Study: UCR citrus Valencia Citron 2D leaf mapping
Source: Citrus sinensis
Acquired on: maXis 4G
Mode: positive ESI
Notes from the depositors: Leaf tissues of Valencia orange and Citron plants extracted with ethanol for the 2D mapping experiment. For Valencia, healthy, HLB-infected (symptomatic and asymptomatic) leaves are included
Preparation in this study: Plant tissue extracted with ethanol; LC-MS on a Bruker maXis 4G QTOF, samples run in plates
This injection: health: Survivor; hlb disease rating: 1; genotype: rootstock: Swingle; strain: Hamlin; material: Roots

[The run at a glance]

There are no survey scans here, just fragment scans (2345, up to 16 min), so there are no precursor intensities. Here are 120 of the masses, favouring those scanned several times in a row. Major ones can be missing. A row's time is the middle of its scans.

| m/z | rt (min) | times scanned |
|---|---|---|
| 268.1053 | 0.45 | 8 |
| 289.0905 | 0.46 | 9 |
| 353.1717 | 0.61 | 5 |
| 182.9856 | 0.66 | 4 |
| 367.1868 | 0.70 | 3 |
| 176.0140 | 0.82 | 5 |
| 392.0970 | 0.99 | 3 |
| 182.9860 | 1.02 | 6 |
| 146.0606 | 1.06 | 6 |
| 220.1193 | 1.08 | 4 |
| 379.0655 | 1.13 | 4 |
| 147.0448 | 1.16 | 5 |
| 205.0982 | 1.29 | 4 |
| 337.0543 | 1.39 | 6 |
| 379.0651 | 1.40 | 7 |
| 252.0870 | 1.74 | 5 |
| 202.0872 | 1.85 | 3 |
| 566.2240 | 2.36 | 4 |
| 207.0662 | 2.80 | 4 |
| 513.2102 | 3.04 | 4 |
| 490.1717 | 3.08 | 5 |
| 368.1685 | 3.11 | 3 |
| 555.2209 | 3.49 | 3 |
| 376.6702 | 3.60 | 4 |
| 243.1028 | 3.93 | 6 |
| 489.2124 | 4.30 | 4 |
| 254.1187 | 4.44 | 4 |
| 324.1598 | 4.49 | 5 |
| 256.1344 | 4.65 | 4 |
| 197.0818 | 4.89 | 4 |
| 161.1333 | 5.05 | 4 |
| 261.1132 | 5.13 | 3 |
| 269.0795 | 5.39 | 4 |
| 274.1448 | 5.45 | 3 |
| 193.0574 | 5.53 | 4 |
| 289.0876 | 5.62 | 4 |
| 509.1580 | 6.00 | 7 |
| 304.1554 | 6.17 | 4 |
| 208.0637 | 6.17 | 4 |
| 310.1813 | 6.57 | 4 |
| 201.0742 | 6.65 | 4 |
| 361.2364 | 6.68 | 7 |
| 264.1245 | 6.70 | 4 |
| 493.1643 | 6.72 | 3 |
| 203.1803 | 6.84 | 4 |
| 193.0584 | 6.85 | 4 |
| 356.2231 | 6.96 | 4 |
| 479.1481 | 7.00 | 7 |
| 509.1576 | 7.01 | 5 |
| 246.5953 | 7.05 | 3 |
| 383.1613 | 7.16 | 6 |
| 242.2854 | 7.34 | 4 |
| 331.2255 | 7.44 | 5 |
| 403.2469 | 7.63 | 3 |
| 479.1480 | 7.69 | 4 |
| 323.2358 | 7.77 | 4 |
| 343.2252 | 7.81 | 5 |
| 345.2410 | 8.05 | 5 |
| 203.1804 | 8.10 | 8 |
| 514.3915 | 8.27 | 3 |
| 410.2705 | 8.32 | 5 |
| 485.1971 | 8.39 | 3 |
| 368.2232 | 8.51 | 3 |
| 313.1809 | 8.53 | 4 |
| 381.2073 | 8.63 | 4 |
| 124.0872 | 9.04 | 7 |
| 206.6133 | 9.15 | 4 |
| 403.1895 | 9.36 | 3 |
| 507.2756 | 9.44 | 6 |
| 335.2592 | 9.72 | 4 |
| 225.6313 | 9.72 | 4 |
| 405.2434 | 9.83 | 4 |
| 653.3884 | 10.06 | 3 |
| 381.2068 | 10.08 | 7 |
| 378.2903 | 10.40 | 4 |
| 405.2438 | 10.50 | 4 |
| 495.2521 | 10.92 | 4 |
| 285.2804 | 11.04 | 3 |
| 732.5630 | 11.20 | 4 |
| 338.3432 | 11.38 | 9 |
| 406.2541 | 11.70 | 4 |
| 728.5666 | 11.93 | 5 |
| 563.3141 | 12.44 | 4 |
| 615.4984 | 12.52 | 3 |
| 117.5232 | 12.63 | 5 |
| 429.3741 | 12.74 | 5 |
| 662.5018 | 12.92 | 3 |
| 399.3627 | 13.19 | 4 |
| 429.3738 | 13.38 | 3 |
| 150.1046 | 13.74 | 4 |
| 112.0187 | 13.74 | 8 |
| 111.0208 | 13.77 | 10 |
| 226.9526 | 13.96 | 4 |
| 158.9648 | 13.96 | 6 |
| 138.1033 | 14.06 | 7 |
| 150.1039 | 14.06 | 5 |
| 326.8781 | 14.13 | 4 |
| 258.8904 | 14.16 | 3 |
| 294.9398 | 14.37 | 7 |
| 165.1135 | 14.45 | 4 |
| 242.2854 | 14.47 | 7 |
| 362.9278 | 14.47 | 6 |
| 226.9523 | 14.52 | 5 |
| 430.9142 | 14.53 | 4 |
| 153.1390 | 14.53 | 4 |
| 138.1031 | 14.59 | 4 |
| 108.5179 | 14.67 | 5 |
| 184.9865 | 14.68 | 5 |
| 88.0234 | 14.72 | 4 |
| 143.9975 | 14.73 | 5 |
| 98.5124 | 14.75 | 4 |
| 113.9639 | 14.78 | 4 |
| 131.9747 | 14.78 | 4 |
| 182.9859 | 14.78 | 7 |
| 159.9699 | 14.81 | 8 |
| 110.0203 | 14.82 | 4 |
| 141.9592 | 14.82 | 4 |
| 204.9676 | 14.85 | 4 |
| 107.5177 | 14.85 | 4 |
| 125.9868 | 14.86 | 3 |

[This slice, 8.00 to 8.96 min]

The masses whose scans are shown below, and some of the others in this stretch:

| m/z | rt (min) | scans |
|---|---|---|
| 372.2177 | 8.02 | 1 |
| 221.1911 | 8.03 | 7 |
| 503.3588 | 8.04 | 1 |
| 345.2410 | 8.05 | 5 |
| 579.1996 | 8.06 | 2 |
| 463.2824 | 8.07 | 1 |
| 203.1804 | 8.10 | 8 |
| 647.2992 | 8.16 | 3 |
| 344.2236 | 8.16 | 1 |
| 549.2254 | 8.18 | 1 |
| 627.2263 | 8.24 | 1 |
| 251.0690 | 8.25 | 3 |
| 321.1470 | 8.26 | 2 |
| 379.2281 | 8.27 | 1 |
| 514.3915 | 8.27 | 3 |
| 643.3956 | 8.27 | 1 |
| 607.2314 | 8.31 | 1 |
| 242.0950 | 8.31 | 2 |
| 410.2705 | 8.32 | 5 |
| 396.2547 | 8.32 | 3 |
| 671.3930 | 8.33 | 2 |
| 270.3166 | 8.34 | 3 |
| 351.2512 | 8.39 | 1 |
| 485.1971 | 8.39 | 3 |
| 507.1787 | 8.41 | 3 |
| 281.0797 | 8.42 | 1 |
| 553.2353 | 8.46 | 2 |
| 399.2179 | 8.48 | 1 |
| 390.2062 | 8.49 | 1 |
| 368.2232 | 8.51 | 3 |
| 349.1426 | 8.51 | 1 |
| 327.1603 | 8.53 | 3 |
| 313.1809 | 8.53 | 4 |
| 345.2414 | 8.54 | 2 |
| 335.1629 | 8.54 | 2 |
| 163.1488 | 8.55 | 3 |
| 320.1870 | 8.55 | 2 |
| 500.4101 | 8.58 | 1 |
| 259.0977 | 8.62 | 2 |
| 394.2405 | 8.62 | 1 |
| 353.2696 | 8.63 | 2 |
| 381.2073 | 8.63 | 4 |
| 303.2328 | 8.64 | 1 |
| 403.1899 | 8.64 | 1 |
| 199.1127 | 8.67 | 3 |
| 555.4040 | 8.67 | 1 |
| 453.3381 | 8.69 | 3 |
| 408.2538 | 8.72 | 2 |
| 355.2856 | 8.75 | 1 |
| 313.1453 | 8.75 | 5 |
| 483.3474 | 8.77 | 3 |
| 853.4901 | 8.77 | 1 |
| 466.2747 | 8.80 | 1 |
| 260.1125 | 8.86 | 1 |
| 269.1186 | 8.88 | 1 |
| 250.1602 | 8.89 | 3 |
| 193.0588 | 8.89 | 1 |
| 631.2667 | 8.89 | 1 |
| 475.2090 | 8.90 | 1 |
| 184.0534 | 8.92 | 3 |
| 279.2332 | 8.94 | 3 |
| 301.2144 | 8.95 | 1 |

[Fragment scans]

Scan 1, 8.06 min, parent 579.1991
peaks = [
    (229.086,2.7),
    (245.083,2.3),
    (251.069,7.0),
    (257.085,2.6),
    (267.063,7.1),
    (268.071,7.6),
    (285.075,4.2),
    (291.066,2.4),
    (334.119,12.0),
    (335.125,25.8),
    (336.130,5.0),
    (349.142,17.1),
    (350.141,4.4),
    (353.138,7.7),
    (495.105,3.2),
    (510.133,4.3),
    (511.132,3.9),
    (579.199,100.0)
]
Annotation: C33H32NaO8+; most likely C33H32O8 as [M+Na]+. No structure assigned.
Structure candidates for C33H32O8 [M+Na]+, most likely first: C=CC(C)(C)c1c2c(c(OC3c4c(ccc5ccc(=O)oc45)OC(C)(C)C3O)c3ccc(=O)oc13)C=CC(C)(C)O2 0.09 | C=CC(C)(C)c1c2c(cc3ccc(=O)oc13)C(OC1c3c(ccc4ccc(=O)oc34)OC(C)(C)C1O)=CC(C)(C)O2 0.03 | not listed 0.88
Fragment ions: m/z 579.199 C33H32NaO8+ (precursor) | m/z 495.105 C27H20NaO8+ (loss of C6H12) | m/z 335.125 C19H20NaO4+ | m/z 267.063 C14H12NaO4+ | m/z 251.069 C14H12NaO3+ | m/z 245.083 C14H13O4+

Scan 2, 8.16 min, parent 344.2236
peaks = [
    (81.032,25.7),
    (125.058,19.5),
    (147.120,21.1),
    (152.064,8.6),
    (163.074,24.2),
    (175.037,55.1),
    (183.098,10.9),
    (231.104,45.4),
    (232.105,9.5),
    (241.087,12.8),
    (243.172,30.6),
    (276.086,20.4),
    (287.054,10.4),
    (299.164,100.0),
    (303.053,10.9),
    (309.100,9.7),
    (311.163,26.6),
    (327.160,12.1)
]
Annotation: Composition C21H30NO3+; not identified further. A better scan would help confirm this.

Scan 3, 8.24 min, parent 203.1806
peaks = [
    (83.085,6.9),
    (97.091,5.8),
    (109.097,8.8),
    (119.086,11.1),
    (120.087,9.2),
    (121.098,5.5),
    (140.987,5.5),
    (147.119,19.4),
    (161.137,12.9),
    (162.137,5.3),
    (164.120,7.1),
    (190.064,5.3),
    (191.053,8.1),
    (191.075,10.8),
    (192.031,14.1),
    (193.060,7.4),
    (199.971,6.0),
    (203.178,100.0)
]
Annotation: Ion formula probably C15H23+.

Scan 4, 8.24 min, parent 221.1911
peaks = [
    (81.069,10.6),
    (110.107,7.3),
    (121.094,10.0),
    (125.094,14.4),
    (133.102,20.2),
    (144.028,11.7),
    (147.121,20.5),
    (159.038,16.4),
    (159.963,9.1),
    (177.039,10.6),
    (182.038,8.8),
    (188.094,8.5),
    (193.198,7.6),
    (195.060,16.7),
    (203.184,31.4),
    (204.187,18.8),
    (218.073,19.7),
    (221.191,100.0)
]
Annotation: Ion formula probably C15H25O+.

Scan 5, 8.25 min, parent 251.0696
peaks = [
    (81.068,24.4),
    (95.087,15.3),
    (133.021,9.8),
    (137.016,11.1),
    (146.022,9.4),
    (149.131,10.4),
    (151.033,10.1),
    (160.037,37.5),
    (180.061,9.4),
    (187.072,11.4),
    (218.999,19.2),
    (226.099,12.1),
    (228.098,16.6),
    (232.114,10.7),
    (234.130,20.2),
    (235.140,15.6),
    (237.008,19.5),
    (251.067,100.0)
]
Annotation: Ion formula probably C14H12NaO3+. Another ion of the same compound would help confirm this. Some main peaks are unassigned, so the spectrum may be mixed.

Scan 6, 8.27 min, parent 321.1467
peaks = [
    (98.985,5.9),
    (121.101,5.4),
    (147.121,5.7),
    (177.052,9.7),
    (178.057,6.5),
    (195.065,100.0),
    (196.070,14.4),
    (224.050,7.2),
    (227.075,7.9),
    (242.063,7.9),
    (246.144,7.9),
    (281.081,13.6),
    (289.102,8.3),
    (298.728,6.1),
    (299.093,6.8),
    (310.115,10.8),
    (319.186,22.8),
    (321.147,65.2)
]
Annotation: Ion formula probably C19H22NaO3+. Another ion of the same compound would help confirm this. Some main peaks are unassigned, so the spectrum may be mixed.

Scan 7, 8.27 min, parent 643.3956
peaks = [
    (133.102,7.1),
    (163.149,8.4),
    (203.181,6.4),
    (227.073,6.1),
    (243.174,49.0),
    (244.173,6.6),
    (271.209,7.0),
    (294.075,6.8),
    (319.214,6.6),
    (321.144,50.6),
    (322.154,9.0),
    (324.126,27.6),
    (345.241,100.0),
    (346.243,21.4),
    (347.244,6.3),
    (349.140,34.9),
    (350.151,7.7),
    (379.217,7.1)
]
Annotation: By mass alone: 163.149 C12H19+, 133.102 C10H13+. No confident formula. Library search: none.

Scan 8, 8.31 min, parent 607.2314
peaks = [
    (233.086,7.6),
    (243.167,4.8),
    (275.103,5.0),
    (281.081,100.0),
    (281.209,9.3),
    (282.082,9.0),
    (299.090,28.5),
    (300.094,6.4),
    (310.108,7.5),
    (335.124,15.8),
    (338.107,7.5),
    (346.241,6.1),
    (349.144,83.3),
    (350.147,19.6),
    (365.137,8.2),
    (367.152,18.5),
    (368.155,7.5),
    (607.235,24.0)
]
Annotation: Ion formula probably C35H36NaO8+.
Fragment ions: m/z 607.235 C35H36NaO8+ (precursor) | m/z 367.152 C20H24NaO5+ | m/z 335.124 C19H20NaO4+

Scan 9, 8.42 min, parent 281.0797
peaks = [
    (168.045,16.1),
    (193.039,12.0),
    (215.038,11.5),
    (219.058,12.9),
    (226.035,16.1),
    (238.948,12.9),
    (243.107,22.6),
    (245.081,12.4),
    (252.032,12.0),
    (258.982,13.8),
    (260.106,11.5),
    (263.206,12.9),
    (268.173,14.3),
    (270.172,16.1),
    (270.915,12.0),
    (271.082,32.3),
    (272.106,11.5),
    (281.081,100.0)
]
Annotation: Ion formula probably C15H14NaO4+. Another ion of the same compound would help confirm this. Some main peaks are unassigned, so the spectrum may be mixed.

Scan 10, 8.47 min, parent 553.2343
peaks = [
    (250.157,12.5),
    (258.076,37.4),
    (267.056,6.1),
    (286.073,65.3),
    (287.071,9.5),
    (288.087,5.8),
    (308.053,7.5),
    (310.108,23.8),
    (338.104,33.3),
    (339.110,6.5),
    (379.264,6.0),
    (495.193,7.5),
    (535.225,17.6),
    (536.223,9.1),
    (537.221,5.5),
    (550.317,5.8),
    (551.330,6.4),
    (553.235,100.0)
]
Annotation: Neutral losses: H2O to 535.225. Tentative formulas, best first: C30H37N2O6S+, score 0.09. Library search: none.

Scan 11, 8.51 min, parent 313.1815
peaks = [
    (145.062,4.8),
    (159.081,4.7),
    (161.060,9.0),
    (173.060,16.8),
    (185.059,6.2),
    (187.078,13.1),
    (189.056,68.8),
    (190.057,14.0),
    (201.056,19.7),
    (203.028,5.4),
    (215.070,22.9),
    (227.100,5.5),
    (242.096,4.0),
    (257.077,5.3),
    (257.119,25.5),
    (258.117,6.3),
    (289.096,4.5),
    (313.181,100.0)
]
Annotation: C20H25O3+; most likely C20H24O3 as [M+H]+. No structure assigned.
Fragment ions: m/z 313.181 C20H25O3+ (precursor) | m/z 257.119 C16H17O3+ (loss of C4H8) | m/z 215.070 C13H11O3+ (loss of C7H14) | m/z 201.056 C12H9O3+ (loss of C8H16) | m/z 189.056 C11H9O3+ (loss of C9H16) | m/z 187.078 C12H11O2+ (loss of C8H14O) | m/z 185.059 C12H9O2+ (loss of C8H16O) | m/z 173.060 C11H9O2+ (loss of C9H16O) | m/z 161.060 C10H9O2+ (loss of C10H16O) | m/z 159.081 C11H11O+ (loss of C9H14O2)

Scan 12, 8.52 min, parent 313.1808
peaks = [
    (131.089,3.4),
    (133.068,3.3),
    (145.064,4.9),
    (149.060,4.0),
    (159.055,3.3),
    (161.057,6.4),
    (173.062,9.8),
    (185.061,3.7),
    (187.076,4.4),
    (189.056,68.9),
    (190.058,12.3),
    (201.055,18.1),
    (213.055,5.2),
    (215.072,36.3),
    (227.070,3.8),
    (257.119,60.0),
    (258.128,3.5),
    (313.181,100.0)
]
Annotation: C20H25O3+; most likely C20H24O3 as [M+H]+. No structure assigned.
Fragment ions: m/z 313.181 C20H25O3+ (precursor) | m/z 257.119 C16H17O3+ (loss of C4H8) | m/z 227.070 C14H11O3+ (loss of C6H14) | m/z 215.072 C13H11O3+ (loss of C7H14) | m/z 213.055 C13H9O3+ (loss of C7H16) | m/z 201.055 C12H9O3+ (loss of C8H16) | m/z 189.056 C11H9O3+ (loss of C9H16) | m/z 187.076 C12H11O2+ (loss of C8H14O) | m/z 185.061 C12H9O2+ (loss of C8H16O) | m/z 173.062 C11H9O2+ (loss of C9H16O) | m/z 149.060 C9H9O2+ (loss of C11H16O)

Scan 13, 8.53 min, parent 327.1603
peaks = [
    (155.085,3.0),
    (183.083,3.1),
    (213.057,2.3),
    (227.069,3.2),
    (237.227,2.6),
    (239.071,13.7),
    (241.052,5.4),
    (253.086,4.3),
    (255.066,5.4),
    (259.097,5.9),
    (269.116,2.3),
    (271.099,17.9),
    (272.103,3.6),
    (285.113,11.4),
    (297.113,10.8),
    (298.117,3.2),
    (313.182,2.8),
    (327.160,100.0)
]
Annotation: C20H23O4+; most likely C20H22O4 as [M+H]+. No structure assigned.
Structure candidates for C20H22O4 [M+H]+, most likely first: Dentatin, C=CC(C)(C)c1c2c(c(OC)c3ccc(=O)oc13)C=CC(C)(C)O2 0.15 | C=CC(C)(C)c1c(OC)c2c(c3ccc(=O)oc13)OC(C)(C)C=C2 0.15 | not listed 0.70
Fragment ions: m/z 327.160 C20H23O4+ (precursor) | m/z 297.113 C18H17O4+ (loss of C2H6) | m/z 285.113 C17H17O4+ (loss of C3H6) | m/z 271.099 C16H15O4+ (loss of C4H8) | m/z 259.097 C15H15O4+ (loss of C5H8) | m/z 255.066 C15H11O4+ (loss of C5H12) | m/z 253.086 C16H13O3+ (loss of C4H10O) | m/z 241.052 C14H9O4+ (loss of C6H14) | m/z 239.071 C15H11O3+ (loss of C5H12O) | m/z 213.057 C13H9O3+ (loss of C7H14O) | m/z 155.085 C12H11+ (loss of C8H12O4)

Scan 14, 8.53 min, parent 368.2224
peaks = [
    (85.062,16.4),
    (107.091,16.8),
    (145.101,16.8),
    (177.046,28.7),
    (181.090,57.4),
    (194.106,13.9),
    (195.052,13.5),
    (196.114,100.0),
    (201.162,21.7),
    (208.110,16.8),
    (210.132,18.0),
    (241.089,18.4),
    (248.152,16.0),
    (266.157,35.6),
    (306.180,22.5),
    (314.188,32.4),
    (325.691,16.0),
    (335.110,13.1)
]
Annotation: Ion formula probably C23H30NO3+. Some main peaks are unassigned, so the spectrum may be mixed.

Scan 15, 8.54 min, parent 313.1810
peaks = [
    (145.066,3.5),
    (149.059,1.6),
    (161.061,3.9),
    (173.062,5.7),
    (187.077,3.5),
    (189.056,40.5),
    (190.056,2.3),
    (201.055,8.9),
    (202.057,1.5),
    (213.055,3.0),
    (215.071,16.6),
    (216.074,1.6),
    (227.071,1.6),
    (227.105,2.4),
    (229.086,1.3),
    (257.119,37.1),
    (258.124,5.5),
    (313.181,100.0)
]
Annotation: C20H25O3+; most likely C20H24O3 as [M+H]+. No structure assigned.
Fragment ions: m/z 313.181 C20H25O3+ (precursor) | m/z 257.119 C16H17O3+ (loss of C4H8) | m/z 227.071 C14H11O3+ (loss of C6H14) | m/z 215.071 C13H11O3+ (loss of C7H14) | m/z 213.055 C13H9O3+ (loss of C7H16) | m/z 201.055 C12H9O3+ (loss of C8H16) | m/z 189.056 C11H9O3+ (loss of C9H16) | m/z 187.077 C12H11O2+ (loss of C8H14O) | m/z 173.062 C11H9O2+ (loss of C9H16O) | m/z 161.061 C10H9O2+ (loss of C10H16O) | m/z 149.059 C9H9O2+ (loss of C11H16O) | m/z 145.066 C10H9O+ (loss of C10H16O2)

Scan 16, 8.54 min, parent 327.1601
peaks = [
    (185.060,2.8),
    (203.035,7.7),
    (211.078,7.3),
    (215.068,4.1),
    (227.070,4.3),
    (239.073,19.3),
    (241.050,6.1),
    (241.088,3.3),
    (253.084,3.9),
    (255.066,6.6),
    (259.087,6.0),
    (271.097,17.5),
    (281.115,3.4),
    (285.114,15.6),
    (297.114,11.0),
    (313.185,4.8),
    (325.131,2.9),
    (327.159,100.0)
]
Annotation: C20H23O4+; most likely C20H22O4 as [M+H]+. No structure assigned.
Structure candidates for C20H22O4 [M+H]+, most likely first: Dentatin, C=CC(C)(C)c1c2c(c(OC)c3ccc(=O)oc13)C=CC(C)(C)O2 0.15 | C=CC(C)(C)c1c(OC)c2c(c3ccc(=O)oc13)OC(C)(C)C=C2 0.15 | not listed 0.70
Fragment ions: m/z 327.159 C20H23O4+ (precursor) | m/z 297.114 C18H17O4+ (loss of C2H6) | m/z 285.114 C17H17O4+ (loss of C3H6) | m/z 271.097 C16H15O4+ (loss of C4H8) | m/z 255.066 C15H11O4+ (loss of C5H12) | m/z 241.088 C15H13O3+ (loss of C5H10O) | m/z 241.050 C14H9O4+ (loss of C6H14) | m/z 239.073 C15H11O3+ (loss of C5H12O) | m/z 227.070 C14H11O3+ (loss of C6H12O) | m/z 211.078 C14H11O2+ (loss of C6H12O2) | m/z 203.035 C11H7O4+ (loss of C9H16) | m/z 185.060 C12H9O2+ (loss of C8H14O2)

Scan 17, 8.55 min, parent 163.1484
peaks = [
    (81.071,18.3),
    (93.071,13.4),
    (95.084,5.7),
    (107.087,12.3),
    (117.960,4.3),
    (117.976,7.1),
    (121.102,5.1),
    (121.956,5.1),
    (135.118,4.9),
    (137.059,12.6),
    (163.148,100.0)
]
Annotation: Composition C12H19+; not identified further.
Fragment ions: m/z 163.148 C12H19+ (precursor) | m/z 135.118 C10H15+ (loss of C2H4) | m/z 121.102 C9H13+ (loss of C3H6) | m/z 107.087 C8H11+ (loss of C4H8) | m/z 93.071 C7H9+ (loss of C5H10) | m/z 81.071 C6H9+ (loss of C6H10)

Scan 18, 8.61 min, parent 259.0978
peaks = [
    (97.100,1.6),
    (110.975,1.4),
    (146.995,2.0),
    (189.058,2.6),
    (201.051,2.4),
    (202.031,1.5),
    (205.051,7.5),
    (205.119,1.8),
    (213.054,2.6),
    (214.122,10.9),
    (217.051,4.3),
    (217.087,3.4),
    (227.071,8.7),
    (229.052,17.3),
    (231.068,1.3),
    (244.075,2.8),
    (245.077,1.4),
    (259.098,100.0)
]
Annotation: C15H15O4+; most likely C15H14O4 as [M+H]+. No structure assigned.
Fragment ions: m/z 259.098 C15H15O4+ (precursor) | m/z 229.052 C13H9O4+ (loss of C2H6) | m/z 227.071 C14H11O3+ (loss of CH4O) | m/z 217.087 C13H13O3+ (loss of C2H2O) | m/z 217.051 C12H9O4+ (loss of C3H6) | m/z 213.054 C13H9O3+ (loss of C2H6O) | m/z 205.051 C11H9O4+ (loss of C4H6)

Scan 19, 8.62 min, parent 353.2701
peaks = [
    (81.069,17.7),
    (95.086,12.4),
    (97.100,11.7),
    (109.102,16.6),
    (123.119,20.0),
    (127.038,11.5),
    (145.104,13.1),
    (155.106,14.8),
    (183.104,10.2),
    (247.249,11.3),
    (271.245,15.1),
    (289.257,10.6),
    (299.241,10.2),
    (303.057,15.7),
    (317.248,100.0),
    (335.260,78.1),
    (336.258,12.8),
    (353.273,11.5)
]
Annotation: Ion formula probably C21H37O4+.
Fragment ions: m/z 353.273 C21H37O4+ (precursor) | m/z 335.260 C21H35O3+ (loss of H2O) | m/z 317.248 C21H33O2+ (loss of 2 H2O) | m/z 271.245 C20H31+ | m/z 155.106 C9H15O2+ (loss of C12H22O2) | m/z 123.119 C9H15+ | m/z 109.102 C8H13+ | m/z 97.100 C7H13+ | m/z 95.086 C7H11+ | m/z 81.069 C6H9+

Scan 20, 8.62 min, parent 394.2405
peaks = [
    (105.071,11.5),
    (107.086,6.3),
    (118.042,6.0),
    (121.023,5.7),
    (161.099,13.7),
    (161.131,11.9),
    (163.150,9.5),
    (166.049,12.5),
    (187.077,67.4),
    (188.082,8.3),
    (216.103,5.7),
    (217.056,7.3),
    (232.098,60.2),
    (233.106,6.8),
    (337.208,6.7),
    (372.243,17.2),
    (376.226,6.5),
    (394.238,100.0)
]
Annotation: By mass alone: 163.150 C12H19+. No confident formula. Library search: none.

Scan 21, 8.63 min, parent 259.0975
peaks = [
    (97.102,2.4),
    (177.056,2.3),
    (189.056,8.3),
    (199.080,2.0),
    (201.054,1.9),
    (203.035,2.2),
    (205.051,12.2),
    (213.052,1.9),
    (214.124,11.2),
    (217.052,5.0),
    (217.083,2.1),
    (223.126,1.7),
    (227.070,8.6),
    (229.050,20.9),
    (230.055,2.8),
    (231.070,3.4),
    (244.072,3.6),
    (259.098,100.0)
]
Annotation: C15H15O4+; most likely C15H14O4 as [M+H]+. No structure assigned.
Fragment ions: m/z 259.098 C15H15O4+ (precursor) | m/z 229.050 C13H9O4+ (loss of C2H6) | m/z 227.070 C14H11O3+ (loss of CH4O) | m/z 217.052 C12H9O4+ (loss of C3H6) | m/z 205.051 C11H9O4+ (loss of C4H6) | m/z 203.035 C11H7O4+ (loss of C4H8) | m/z 201.054 C12H9O3+ (loss of C3H6O) | m/z 189.056 C11H9O3+ (loss of C4H6O) | m/z 177.056 C10H9O3+ (loss of C5H6O)

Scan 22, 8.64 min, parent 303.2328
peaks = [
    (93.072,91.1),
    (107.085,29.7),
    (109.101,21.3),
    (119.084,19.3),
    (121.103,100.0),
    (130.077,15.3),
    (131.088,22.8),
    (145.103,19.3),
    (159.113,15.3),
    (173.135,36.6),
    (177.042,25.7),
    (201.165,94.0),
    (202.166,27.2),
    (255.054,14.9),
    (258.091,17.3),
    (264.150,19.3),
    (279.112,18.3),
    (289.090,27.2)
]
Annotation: Ion formula probably C20H31O2+. Some main peaks are unassigned, so the spectrum may be mixed.

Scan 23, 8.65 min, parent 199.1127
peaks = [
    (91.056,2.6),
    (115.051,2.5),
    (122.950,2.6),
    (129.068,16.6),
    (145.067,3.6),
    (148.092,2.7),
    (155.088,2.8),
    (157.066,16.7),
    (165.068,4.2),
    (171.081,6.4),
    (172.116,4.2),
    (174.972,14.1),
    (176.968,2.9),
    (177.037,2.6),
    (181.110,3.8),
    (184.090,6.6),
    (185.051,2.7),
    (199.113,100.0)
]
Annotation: Composition C14H15O+; not identified further. A better scan would help confirm this.

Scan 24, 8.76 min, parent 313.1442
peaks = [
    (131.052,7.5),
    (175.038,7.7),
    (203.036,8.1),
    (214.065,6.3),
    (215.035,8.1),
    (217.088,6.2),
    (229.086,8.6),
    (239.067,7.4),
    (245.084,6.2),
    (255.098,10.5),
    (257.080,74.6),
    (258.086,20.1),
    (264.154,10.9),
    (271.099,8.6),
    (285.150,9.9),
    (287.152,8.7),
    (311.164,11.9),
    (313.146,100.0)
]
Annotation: Composition C19H21O4+; not identified further. May be an in-source fragment.
Fragment ions: m/z 313.146 C19H21O4+ (precursor) | m/z 285.150 C18H21O3+ (loss of CO) | m/z 271.099 C16H15O4+ (loss of C3H6) | m/z 257.080 C15H13O4+ (loss of C4H8) | m/z 229.086 C14H13O3+ (loss of C5H8O) | m/z 217.088 C13H13O3+ (loss of C6H8O) | m/z 215.035 C12H7O4+ (loss of C7H14) | m/z 203.036 C11H7O4+ (loss of C8H14)

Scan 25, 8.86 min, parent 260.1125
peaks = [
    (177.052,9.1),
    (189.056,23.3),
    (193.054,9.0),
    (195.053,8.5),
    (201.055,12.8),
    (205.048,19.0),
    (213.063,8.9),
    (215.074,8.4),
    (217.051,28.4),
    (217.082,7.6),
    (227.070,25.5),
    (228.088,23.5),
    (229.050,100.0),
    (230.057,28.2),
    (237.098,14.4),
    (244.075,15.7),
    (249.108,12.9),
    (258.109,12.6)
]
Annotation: Likely calcium adduct ion: CaC11H24O2S+.

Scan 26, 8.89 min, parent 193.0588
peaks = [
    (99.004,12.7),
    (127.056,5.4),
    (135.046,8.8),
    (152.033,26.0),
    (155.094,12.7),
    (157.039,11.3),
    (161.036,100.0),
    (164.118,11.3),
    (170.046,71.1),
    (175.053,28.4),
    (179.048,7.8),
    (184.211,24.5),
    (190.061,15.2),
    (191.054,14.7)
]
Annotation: Neutral losses: 2 H2O to 157.039. No confident formula. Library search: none.

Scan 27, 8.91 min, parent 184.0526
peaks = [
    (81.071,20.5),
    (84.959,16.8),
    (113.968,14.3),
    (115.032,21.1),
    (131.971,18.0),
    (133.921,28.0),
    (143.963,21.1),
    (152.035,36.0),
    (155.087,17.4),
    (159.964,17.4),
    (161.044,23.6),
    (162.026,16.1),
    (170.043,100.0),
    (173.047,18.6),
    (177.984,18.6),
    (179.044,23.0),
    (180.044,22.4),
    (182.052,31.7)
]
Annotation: By mass alone: 81.071 C6H9+. No confident formula. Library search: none.

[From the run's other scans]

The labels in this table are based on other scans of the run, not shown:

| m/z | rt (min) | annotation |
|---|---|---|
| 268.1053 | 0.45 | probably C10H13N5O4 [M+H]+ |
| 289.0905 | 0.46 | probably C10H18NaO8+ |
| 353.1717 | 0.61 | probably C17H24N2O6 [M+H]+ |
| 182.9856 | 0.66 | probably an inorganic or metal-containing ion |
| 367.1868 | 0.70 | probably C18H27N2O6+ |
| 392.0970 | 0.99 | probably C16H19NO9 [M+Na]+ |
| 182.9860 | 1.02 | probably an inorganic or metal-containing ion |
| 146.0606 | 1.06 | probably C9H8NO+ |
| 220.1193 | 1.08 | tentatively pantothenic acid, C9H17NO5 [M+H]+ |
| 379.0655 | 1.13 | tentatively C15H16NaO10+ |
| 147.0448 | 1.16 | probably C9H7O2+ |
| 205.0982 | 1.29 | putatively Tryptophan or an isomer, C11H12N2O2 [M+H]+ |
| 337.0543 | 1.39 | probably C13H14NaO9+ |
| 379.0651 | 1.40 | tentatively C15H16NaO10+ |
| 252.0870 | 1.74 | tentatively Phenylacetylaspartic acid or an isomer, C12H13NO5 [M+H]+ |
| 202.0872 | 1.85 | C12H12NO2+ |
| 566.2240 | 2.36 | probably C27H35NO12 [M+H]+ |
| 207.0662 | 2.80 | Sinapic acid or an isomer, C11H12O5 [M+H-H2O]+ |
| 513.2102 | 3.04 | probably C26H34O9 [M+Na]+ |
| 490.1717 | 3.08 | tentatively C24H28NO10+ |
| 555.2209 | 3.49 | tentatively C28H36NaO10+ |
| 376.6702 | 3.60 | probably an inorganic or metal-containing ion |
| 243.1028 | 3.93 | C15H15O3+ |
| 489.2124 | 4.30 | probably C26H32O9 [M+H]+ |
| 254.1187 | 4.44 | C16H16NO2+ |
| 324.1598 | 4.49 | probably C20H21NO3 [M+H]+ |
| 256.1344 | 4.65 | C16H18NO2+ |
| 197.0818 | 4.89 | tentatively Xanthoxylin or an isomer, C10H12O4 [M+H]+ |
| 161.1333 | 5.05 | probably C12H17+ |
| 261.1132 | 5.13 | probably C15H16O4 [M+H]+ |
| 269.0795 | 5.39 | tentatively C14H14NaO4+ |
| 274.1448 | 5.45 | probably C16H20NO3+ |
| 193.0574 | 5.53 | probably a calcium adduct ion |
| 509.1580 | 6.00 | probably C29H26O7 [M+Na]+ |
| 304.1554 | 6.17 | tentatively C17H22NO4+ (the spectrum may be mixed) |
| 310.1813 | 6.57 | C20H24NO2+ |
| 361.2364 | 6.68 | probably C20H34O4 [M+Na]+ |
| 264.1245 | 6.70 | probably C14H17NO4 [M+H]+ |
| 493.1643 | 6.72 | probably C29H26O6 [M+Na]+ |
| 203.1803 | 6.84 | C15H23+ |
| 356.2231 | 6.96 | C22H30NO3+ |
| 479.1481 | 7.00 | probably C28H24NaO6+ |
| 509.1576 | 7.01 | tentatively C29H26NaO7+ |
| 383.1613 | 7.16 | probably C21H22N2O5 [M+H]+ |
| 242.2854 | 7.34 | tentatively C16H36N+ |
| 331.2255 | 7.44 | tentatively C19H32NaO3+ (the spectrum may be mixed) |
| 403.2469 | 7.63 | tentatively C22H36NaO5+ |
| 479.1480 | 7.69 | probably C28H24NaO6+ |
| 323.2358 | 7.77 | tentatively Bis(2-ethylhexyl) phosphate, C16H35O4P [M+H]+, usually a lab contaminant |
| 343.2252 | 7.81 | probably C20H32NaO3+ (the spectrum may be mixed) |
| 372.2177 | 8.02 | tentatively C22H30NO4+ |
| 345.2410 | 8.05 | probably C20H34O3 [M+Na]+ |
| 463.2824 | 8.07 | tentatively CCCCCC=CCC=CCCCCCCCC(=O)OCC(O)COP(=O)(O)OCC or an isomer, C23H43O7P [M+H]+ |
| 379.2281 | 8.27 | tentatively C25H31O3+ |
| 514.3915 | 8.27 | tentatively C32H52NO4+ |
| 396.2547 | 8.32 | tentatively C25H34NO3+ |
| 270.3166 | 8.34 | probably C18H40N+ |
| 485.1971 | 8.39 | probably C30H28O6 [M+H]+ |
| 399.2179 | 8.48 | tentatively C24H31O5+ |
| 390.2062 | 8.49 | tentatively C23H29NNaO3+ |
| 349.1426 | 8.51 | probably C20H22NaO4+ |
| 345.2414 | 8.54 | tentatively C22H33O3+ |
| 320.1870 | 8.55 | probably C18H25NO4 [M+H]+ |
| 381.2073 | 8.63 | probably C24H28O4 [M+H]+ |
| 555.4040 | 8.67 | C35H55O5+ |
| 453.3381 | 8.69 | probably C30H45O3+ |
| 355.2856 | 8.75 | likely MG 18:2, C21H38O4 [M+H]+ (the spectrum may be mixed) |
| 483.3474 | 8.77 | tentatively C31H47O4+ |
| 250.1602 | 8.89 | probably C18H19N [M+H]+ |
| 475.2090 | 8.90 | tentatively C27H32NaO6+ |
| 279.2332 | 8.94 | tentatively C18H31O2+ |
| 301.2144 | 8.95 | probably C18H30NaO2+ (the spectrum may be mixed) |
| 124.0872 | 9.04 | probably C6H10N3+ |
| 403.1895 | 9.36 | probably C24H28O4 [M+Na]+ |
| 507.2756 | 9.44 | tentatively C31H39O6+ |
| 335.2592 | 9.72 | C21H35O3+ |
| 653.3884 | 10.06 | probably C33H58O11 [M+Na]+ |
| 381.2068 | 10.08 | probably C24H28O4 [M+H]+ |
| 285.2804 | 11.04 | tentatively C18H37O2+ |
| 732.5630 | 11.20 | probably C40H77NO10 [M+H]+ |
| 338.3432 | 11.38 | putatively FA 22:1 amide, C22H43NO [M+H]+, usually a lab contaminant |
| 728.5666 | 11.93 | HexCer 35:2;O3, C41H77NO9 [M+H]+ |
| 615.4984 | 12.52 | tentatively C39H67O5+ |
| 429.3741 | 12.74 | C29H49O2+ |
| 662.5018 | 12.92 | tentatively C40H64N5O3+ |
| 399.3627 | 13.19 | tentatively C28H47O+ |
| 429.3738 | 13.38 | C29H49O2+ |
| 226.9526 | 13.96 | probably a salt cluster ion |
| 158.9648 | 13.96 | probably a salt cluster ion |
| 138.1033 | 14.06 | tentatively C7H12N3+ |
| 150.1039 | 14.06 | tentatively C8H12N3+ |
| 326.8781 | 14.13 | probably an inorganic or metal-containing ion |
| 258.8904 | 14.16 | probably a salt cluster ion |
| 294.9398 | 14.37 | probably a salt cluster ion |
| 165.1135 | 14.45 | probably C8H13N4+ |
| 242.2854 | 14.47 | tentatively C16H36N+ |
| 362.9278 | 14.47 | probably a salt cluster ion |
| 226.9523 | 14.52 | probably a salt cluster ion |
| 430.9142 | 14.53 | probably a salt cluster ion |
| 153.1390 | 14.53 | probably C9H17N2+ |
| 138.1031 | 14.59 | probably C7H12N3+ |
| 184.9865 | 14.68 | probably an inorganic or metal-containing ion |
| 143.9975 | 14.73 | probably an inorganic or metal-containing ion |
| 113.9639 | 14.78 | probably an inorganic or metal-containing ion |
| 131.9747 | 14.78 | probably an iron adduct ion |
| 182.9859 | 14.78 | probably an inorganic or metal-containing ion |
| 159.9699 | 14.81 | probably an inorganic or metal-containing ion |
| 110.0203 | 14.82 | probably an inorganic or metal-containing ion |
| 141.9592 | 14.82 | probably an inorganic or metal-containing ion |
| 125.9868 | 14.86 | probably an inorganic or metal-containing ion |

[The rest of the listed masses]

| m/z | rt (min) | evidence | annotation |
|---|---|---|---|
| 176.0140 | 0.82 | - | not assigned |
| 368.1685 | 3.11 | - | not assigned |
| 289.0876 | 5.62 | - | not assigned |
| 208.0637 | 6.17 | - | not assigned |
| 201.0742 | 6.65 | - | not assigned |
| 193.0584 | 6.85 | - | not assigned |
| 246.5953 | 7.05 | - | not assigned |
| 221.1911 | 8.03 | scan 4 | tentatively C15H25O+ |
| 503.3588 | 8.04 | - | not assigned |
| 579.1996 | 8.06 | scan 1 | probably C33H32O8 [M+Na]+ |
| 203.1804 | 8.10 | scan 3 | tentatively C15H23+ |
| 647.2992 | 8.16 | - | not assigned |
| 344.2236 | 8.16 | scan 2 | probably C21H30NO3+ |
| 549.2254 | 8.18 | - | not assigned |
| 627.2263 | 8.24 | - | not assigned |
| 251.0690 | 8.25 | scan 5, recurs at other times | tentatively C14H12NaO3+ (the spectrum may be mixed) (perhaps background, or a peak's tail) |
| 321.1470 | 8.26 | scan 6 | tentatively C19H22NaO3+ (the spectrum may be mixed) |
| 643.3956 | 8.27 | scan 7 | not assigned |
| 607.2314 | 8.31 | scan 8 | tentatively C35H36NaO8+ |
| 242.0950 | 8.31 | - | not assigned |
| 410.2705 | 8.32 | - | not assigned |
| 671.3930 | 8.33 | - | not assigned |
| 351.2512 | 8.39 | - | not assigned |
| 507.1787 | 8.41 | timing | probably [M+Na]+ of the molecule that gives 485.1971 (C30H28O6) |
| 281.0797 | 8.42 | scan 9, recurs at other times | tentatively C15H14NaO4+ (the spectrum may be mixed) (perhaps background, or a peak's tail) |
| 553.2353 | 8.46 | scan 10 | not assigned |
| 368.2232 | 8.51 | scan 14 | tentatively C23H30NO3+ (the spectrum may be mixed) |
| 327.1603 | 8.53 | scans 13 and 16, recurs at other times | probably C20H22O4 [M+H]+ (perhaps background, or a peak's tail) |
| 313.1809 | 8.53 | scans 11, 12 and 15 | probably C20H24O3 [M+H]+ |
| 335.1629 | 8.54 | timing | probably [M+Na]+ of the molecule that gives 313.1809 (C20H24O3) |
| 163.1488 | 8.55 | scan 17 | C12H19+ |
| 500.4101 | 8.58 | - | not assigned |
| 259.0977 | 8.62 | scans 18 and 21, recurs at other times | probably C15H14O4 [M+H]+ (perhaps background, or a peak's tail) |
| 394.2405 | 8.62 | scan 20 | not assigned |
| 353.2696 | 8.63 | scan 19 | tentatively C21H37O4+ |
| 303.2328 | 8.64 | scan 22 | tentatively C20H31O2+ (the spectrum may be mixed) |
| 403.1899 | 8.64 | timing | probably [M+Na]+ of the molecule that gives 381.2073 (C24H28O4) |
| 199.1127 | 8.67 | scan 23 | probably C14H15O+ |
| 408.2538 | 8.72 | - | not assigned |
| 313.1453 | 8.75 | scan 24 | C19H21O4+ |
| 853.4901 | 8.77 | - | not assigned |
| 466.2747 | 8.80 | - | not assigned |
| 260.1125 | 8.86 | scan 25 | probably a calcium adduct ion |
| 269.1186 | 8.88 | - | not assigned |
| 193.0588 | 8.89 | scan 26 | not assigned |
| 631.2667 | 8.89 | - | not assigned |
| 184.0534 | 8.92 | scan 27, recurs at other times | not assigned (perhaps background, or a peak's tail) |
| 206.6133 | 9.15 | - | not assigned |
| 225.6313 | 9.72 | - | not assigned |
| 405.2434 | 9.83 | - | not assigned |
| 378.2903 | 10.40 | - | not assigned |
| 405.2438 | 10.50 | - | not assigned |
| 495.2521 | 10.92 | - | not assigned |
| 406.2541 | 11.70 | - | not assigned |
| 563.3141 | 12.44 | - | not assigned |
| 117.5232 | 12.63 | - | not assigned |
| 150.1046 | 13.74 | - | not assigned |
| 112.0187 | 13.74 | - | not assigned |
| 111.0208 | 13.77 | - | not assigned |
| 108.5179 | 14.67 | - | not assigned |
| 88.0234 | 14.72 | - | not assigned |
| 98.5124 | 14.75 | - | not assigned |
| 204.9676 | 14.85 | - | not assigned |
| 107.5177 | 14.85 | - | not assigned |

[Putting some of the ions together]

- At 8.39 min, 2 masses probably come from one molecule, C30H28O6: 485.1971 [M+H]+ and 507.1787 [M+Na]+.
- At 8.53 min, 2 masses probably come from one molecule, C20H24O3: 313.1809 [M+H]+ and 335.1629 [M+Na]+.
- At 8.63 min, 2 masses probably come from one molecule, C24H28O4: 381.2073 [M+H]+ and 403.1899 [M+Na]+.